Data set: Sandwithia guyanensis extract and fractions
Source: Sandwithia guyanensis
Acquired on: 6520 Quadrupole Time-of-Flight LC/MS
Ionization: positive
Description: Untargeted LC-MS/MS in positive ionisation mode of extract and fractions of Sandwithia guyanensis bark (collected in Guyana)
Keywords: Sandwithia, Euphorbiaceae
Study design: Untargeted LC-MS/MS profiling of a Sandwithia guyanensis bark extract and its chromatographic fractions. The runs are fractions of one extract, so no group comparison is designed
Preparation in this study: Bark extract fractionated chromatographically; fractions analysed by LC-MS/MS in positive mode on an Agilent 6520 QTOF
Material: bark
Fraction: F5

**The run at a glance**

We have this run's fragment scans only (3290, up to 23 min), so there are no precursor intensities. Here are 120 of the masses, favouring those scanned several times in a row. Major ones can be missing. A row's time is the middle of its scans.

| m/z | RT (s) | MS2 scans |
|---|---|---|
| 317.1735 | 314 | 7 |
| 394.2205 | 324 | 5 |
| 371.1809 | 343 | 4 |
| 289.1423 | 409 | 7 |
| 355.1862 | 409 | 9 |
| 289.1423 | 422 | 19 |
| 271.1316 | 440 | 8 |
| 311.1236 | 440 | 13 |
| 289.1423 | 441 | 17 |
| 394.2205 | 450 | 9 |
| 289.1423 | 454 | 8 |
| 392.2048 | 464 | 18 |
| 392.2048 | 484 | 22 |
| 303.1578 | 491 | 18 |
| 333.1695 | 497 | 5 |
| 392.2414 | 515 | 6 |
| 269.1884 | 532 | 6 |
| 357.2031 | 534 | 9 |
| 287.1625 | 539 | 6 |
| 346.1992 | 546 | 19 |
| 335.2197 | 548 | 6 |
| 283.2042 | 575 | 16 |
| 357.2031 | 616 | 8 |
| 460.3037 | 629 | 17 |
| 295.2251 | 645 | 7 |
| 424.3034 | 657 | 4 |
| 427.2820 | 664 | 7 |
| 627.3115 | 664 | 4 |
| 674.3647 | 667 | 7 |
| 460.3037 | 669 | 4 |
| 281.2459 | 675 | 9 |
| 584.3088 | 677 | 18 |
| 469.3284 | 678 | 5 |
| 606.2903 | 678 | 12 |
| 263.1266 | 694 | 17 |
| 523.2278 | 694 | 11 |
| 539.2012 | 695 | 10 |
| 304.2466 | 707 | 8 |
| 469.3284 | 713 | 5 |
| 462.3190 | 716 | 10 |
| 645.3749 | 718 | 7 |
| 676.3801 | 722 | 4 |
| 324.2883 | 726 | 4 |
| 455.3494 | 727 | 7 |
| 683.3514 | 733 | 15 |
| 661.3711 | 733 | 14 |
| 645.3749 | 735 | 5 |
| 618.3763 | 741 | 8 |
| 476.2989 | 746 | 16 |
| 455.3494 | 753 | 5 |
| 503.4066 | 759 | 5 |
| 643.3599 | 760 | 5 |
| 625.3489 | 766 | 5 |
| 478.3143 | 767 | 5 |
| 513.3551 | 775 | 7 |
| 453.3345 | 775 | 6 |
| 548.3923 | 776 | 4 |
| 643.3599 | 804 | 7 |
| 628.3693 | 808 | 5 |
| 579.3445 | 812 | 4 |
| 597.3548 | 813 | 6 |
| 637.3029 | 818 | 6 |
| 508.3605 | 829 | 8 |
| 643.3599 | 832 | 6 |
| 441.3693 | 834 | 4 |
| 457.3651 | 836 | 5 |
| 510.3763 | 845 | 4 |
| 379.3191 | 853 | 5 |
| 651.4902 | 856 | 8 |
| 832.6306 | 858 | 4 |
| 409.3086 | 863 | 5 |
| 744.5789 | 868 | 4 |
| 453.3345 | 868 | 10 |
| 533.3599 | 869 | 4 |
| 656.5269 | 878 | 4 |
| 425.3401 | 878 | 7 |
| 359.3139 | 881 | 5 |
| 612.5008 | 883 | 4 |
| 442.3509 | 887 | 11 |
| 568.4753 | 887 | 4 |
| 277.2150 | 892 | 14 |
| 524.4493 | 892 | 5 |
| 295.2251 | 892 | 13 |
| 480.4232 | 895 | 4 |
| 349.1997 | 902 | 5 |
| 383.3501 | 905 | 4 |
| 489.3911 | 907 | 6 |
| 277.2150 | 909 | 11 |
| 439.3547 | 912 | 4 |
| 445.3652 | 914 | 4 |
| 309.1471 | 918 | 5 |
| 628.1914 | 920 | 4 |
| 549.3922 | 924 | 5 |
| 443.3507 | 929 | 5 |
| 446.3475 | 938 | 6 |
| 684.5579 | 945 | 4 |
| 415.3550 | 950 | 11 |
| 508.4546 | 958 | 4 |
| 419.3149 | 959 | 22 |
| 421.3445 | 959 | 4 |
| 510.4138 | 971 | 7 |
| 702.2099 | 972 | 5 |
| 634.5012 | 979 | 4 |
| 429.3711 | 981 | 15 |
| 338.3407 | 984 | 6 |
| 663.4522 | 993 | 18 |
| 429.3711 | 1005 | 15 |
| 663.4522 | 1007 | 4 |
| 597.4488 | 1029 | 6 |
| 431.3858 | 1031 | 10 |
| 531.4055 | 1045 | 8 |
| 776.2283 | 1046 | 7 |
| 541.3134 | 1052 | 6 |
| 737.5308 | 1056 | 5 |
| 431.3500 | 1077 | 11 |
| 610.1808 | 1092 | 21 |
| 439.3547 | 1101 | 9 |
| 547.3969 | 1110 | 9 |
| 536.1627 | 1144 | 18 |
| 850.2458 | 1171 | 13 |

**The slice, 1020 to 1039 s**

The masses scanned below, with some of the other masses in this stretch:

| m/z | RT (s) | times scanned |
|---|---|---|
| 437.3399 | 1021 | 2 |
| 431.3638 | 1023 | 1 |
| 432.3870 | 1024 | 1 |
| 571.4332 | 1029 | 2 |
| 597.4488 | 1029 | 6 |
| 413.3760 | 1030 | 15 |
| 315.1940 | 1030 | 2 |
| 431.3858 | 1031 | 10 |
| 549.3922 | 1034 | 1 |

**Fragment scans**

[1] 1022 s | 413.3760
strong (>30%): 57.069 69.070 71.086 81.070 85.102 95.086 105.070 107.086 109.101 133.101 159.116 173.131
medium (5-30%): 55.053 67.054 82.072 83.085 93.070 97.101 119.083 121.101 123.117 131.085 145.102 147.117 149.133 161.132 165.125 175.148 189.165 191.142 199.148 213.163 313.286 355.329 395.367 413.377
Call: Composition C29H49O+; not identified further. Class: Steroids and steroid derivatives.
Annotated peaks: 57.069 C4H9+; 67.054 C5H7+; 69.070 C5H9+; 71.086 C5H11+; 81.070 C6H9+; 83.085 C6H11+; 85.102 C6H13+; 93.070 C7H9+; 95.086 C7H11+; 97.101 C7H13+; 105.070 C8H9+; 107.086 C8H11+; 109.101 C8H13+; 123.117 C9H15+; 131.085 C10H11+; 133.101 C10H13+; 145.102 C11H13+; 147.117 C11H15+; 149.133 C11H17+; 159.116 C12H15+; 161.132 C12H17+; 175.148 C13H19+; 191.142 C13H19O+; 199.148 C15H19+; 213.163 C16H21+; 395.367 C29H47+; 413.377 precursor

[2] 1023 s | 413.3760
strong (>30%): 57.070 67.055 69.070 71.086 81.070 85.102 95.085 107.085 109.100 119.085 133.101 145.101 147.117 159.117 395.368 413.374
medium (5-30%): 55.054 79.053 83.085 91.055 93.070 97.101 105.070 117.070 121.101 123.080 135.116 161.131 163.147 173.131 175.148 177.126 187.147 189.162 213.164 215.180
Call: Composition C29H49O+; not identified further.
Annotated peaks: 55.054 C4H7+; 57.070 C4H9+; 67.055 C5H7+; 69.070 C5H9+; 71.086 C5H11+; 81.070 C6H9+; 83.085 C6H11+; 91.055 C7H7+; 93.070 C7H9+; 95.085 C7H11+; 97.101 C7H13+; 105.070 C8H9+; 107.085 C8H11+; 109.100 C8H13+; 117.070 C9H9+; 119.085 C9H11+; 123.080 C8H11O+; 133.101 C10H13+; 135.116 C10H15+; 145.101 C11H13+; 147.117 C11H15+; 159.117 C12H15+; 175.148 C13H19+; 213.164 C16H21+; 215.180 C16H23+; 395.368 C29H47+; 413.374 precursor

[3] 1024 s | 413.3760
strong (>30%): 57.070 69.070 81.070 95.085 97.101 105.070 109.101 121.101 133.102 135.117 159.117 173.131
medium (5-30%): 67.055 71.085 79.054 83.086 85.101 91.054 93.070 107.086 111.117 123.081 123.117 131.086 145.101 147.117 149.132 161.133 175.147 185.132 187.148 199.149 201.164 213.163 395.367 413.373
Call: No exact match. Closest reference: 7alpha-Hydroxycholesterol, CC(C)CCCC(C)C1CCC2C3C(O)C=C4CC(O)CCC4(C)C3CCC12C ([M+H-H2O]+ 385.3465), shifted by +28.0313 (+C2H4). 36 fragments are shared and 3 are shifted. Ion formula C29H49O+. The scaffold is a hypothesis.
Annotated peaks: 57.070 C4H9+; 67.055 C5H7+; 69.070 C5H9+; 71.085 C5H11+; 81.070 C6H9+; 83.086 C6H11+; 85.101 C6H13+; 91.054 C7H7+; 93.070 C7H9+; 95.085 C7H11+; 97.101 C7H13+; 105.070 C8H9+; 107.086 C8H11+; 109.101 C8H13+; 111.117 C8H15+; 123.117 C9H15+; 131.086 C10H11+; 133.102 C10H13+; 135.117 C10H15+; 145.101 C11H13+; 147.117 C11H15+; 149.132 C11H17+; 159.117 C12H15+; 161.133 C12H17+; 185.132 C14H17+; 187.148 C14H19+; 201.164 C15H21+; 213.163 C16H21+; 395.367 C29H47+

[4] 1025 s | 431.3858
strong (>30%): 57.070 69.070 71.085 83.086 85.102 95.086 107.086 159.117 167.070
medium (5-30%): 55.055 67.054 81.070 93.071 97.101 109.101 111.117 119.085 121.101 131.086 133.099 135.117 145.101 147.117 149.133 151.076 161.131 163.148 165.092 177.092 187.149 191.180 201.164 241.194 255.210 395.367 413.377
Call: Composition C29H51O2+; not identified further. Class: Steroids and steroid derivatives.
Annotated peaks: 55.055 C4H7+; 57.070 C4H9+; 67.054 C5H7+; 69.070 C5H9+; 71.085 C5H11+; 81.070 C6H9+; 83.086 C6H11+; 85.102 C6H13+; 93.071 C7H9+; 95.086 C7H11+; 97.101 C7H13+; 107.086 C8H11+; 109.101 C8H13+; 111.117 C8H15+; 119.085 C9H11+; 131.086 C10H11+; 135.117 C10H15+; 145.101 C11H13+; 147.117 C11H15+; 149.133 C11H17+; 151.076 C9H11O2+; 159.117 C12H15+; 163.148 C12H19+; 177.092 C11H13O2+; 191.180 C14H23+; 201.164 C15H21+; 395.367 C29H47+; 413.377 C29H49O+

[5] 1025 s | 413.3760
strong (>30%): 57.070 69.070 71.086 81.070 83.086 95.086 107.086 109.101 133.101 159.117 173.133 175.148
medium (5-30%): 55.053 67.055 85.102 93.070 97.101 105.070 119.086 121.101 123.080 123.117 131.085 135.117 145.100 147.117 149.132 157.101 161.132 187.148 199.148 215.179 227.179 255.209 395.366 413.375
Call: Level 3: related to the [M+H-H2O]+ ion of 7alpha-Hydroxycholesterol, CC(C)CCCC(C)C1CCC2C3C(O)C=C4CC(O)CCC4(C)C3CCC12C, with +C2H4 (+28.0313 Da). 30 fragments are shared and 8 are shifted. Ion formula C29H49O+. The scaffold is a hypothesis.
Annotated peaks: 55.053 C4H7+; 57.070 C4H9+; 67.055 C5H7+; 69.070 C5H9+; 71.086 C5H11+; 81.070 C6H9+; 83.086 C6H11+; 85.102 C6H13+; 93.070 C7H9+; 95.086 C7H11+; 97.101 C7H13+; 105.070 C8H9+; 107.086 C8H11+; 109.101 C8H13+; 119.086 C9H11+; 123.117 C9H15+; 131.085 C10H11+; 133.101 C10H13+; 135.117 C10H15+; 147.117 C11H15+; 149.132 C11H17+; 157.101 C12H13+; 159.117 C12H15+; 161.132 C12H17+; 173.133 C13H17+; 175.148 C13H19+; 187.148 C14H19+; 199.148 C15H19+; 215.179 C16H23+; 227.179 C17H23+; 395.366 C29H47+; 413.375 precursor

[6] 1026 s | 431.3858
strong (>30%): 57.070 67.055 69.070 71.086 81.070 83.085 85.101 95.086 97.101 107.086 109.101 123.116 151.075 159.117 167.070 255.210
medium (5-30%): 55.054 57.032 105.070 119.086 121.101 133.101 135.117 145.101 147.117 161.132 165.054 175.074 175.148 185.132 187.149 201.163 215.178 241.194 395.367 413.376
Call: Composition C29H51O2+; not identified further. Class: Steroids and steroid derivatives.
Annotated peaks: 55.054 C4H7+; 57.070 C4H9+; 67.055 C5H7+; 69.070 C5H9+; 71.086 C5H11+; 81.070 C6H9+; 83.085 C6H11+; 85.101 C6H13+; 95.086 C7H11+; 97.101 C7H13+; 105.070 C8H9+; 107.086 C8H11+; 109.101 C8H13+; 119.086 C9H11+; 123.116 C9H15+; 133.101 C10H13+; 135.117 C10H15+; 145.101 C11H13+; 147.117 C11H15+; 151.075 C9H11O2+; 159.117 C12H15+; 161.132 C12H17+; 175.148 C13H19+; 185.132 C14H17+; 187.149 C14H19+; 395.367 C29H47+

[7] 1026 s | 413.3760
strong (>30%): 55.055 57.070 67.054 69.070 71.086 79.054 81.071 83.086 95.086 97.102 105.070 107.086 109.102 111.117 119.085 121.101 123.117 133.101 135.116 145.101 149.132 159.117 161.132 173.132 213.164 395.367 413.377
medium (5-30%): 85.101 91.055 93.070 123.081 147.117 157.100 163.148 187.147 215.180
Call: Composition C29H49O+; not identified further.
Annotated peaks: 55.055 C4H7+; 57.070 C4H9+; 67.054 C5H7+; 69.070 C5H9+; 71.086 C5H11+; 79.054 C6H7+; 81.071 C6H9+; 83.086 C6H11+; 85.101 C6H13+; 91.055 C7H7+; 93.070 C7H9+; 95.086 C7H11+; 97.102 C7H13+; 105.070 C8H9+; 107.086 C8H11+; 109.102 C8H13+; 111.117 C8H15+; 119.085 C9H11+; 123.081 C8H11O+; 123.117 C9H15+; 133.101 C10H13+; 135.116 C10H15+; 145.101 C11H13+; 147.117 C11H15+; 149.132 C11H17+; 159.117 C12H15+; 161.132 C12H17+; 163.148 C12H19+; 173.132 C13H17+; 213.164 C16H21+; 215.180 C16H23+; 395.367 C29H47+; 413.377 precursor

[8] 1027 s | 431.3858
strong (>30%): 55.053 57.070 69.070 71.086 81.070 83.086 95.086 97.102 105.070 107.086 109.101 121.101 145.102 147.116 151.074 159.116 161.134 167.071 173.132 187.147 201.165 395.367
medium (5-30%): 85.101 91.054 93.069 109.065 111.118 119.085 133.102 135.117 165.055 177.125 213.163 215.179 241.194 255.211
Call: Ion C29H51O2+, likely [M+H]+ of C29H50O2; structure open. Class: Steroids and steroid derivatives.
Annotated peaks: 55.053 C4H7+; 57.070 C4H9+; 69.070 C5H9+; 71.086 C5H11+; 81.070 C6H9+; 83.086 C6H11+; 85.101 C6H13+; 91.054 C7H7+; 93.069 C7H9+; 95.086 C7H11+; 97.102 C7H13+; 105.070 C8H9+; 107.086 C8H11+; 109.065 C7H9O+; 109.101 C8H13+; 111.118 C8H15+; 119.085 C9H11+; 133.102 C10H13+; 135.117 C10H15+; 145.102 C11H13+; 147.116 C11H15+; 159.116 C12H15+; 173.132 C13H17+; 201.165 C15H21+; 213.163 C16H21+; 215.179 C16H23+; 395.367 C29H47+

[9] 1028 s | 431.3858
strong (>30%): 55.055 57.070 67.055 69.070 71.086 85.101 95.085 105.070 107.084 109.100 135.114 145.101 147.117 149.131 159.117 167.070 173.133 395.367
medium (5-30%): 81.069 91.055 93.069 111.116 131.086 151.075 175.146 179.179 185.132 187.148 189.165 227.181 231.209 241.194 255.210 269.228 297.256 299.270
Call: Ion C29H51O2+, likely [M+H]+ of C29H50O2; structure open. Class: Steroids and steroid derivatives.
Annotated peaks: 55.055 C4H7+; 57.070 C4H9+; 67.055 C5H7+; 69.070 C5H9+; 71.086 C5H11+; 85.101 C6H13+; 91.055 C7H7+; 93.069 C7H9+; 95.085 C7H11+; 105.070 C8H9+; 109.100 C8H13+; 131.086 C10H11+; 145.101 C11H13+; 147.117 C11H15+; 151.075 C9H11O2+; 159.117 C12H15+; 173.133 C13H17+; 179.179 C13H23+; 185.132 C14H17+; 187.148 C14H19+; 395.367 C29H47+

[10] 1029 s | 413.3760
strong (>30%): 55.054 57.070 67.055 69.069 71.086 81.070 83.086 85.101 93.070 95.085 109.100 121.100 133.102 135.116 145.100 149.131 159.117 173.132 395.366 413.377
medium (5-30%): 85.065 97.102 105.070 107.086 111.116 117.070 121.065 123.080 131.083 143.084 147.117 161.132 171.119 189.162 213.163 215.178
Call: Elutes with scan 8, and together they fit one molecule, C29H50O2, as [M+H]+ there and [M+H-H2O]+ here. So this ion is probably C29H49O+.
Annotated peaks: 55.054 C4H7+; 57.070 C4H9+; 67.055 C5H7+; 69.069 C5H9+; 71.086 C5H11+; 81.070 C6H9+; 83.086 C6H11+; 85.065 C5H9O+; 85.101 C6H13+; 93.070 C7H9+; 95.085 C7H11+; 97.102 C7H13+; 105.070 C8H9+; 107.086 C8H11+; 109.100 C8H13+; 117.070 C9H9+; 121.065 C8H9O+; 123.080 C8H11O+; 133.102 C10H13+; 135.116 C10H15+; 145.100 C11H13+; 147.117 C11H15+; 159.117 C12H15+; 161.132 C12H17+; 173.132 C13H17+; 395.366 C29H47+; 413.377 precursor

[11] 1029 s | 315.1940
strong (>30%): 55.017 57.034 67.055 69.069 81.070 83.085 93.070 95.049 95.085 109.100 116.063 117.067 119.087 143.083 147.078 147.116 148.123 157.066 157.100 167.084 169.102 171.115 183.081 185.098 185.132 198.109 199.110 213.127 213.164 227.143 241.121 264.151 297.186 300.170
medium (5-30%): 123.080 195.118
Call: Composition C20H27O3+; not identified further.
Annotated peaks: 55.017 C3H3O+; 57.034 C3H5O+; 67.055 C5H7+; 69.069 C5H9+; 81.070 C6H9+; 83.085 C6H11+; 93.070 C7H9+; 95.049 C6H7O+; 95.085 C7H11+; 119.087 C9H11+; 123.080 C8H11O+; 169.102 C13H13+; 183.081 C13H11O+; 185.132 C14H17+; 213.127 C15H17O+; 213.164 C16H21+; 227.143 C16H19O+; 264.151 C19H20O+•; 297.186 C20H25O2+

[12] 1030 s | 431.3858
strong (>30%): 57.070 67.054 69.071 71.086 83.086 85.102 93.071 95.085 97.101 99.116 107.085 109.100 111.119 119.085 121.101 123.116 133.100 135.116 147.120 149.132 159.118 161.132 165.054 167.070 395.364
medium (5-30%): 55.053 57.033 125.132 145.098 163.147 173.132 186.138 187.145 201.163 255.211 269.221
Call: Ion C29H51O2+, likely [M+H]+ of C29H50O2; structure open.
Annotated peaks: 55.053 C4H7+; 57.033 C3H5O+; 57.070 C4H9+; 67.054 C5H7+; 69.071 C5H9+; 71.086 C5H11+; 83.086 C6H11+; 85.102 C6H13+; 93.071 C7H9+; 95.085 C7H11+; 97.101 C7H13+; 107.085 C8H11+; 119.085 C9H11+; 123.116 C9H15+; 125.132 C9H17+; 133.100 C10H13+; 135.116 C10H15+; 149.132 C11H17+; 159.118 C12H15+; 161.132 C12H17+; 173.132 C13H17+; 201.163 C15H21+

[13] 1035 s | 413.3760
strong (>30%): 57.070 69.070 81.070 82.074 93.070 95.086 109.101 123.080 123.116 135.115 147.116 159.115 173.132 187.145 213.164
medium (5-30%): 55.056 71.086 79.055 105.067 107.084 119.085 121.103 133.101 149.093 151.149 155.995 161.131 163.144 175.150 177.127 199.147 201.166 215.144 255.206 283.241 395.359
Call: Elutes with scan 8, and together they fit one molecule, C29H50O2, as [M+H]+ there and [M+H-H2O]+ here. So this ion is probably C29H49O+.
Annotated peaks: 57.070 C4H9+; 69.070 C5H9+; 71.086 C5H11+; 79.055 C6H7+; 81.070 C6H9+; 93.070 C7H9+; 95.086 C7H11+; 109.101 C8H13+; 119.085 C9H11+; 123.080 C8H11O+; 133.101 C10H13+; 173.132 C13H17+; 177.127 C12H17O+; 199.147 C15H19+; 213.164 C16H21+; 215.144 C15H19O+; 283.241 C21H31+

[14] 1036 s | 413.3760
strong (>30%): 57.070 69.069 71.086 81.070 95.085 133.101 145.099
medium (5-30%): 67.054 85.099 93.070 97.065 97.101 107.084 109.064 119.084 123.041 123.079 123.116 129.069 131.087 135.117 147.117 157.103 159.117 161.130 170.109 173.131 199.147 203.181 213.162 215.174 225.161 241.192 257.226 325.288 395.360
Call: Comes out with scan 8, and the two masses fit one molecule, C29H50O2, as [M+H]+ there and [M+H-H2O]+ here. So this ion is probably C29H49O+.
Annotated peaks: 57.070 C4H9+; 67.054 C5H7+; 69.069 C5H9+; 71.086 C5H11+; 81.070 C6H9+; 93.070 C7H9+; 95.085 C7H11+; 97.065 C6H9O+; 97.101 C7H13+; 109.064 C7H9O+; 129.069 C10H9+; 131.087 C10H11+; 133.101 C10H13+; 135.117 C10H15+; 147.117 C11H15+; 159.117 C12H15+; 170.109 C13H14+•; 257.226 C19H29+
Candidates, with the chance of each: Stigmast-4-ene-3,6-diol, CCC(CCC(C)C1CCC2C3CC(O)C4=CC(O)CCC4(C)C3CCC12C)C(C)C as [M+H-H2O]+: 7%; Ikshusterol, CCC(CCC(C)C1CCC2C3C(O)C=C4CC(O)CCC4(C)C3CCC12C)C(C)C as [M+H-H2O]+: 6%; CCC(C(C)C)C(O)CC(C)C1CCC2C3CCC4=CC=CCC4(C)C3CCC12C as [M+H]+: 4%; none of these: 83%

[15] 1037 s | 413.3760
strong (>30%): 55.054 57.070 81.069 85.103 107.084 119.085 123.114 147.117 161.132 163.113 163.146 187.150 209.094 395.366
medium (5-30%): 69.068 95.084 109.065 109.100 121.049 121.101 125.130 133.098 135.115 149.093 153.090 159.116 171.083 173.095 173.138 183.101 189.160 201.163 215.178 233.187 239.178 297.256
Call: Comes out with scan 8, and together they fit one molecule, C29H50O2, as [M+H]+ there and [M+H-H2O]+ here. So this ion is probably C29H49O+.

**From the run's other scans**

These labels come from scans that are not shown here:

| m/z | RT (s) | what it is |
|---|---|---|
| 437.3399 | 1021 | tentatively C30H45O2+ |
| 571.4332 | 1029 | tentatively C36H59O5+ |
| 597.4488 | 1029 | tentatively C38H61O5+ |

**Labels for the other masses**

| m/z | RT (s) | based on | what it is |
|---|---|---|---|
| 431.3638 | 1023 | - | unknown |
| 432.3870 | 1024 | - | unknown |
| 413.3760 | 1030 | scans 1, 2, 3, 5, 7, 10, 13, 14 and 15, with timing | probably [M+H-H2O]+ of the molecule that gives 431.3858 (C29H50O2) |
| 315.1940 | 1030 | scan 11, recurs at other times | C20H27O3+ (perhaps background, or a peak's tail) |
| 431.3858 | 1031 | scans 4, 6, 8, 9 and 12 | probably C29H50O2 [M+H]+ |
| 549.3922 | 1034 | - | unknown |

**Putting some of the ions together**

- At 1031 s, 2 masses probably come from one molecule, C29H50O2: 431.3858 [M+H]+ and 413.3760 [M+H-H2O]+.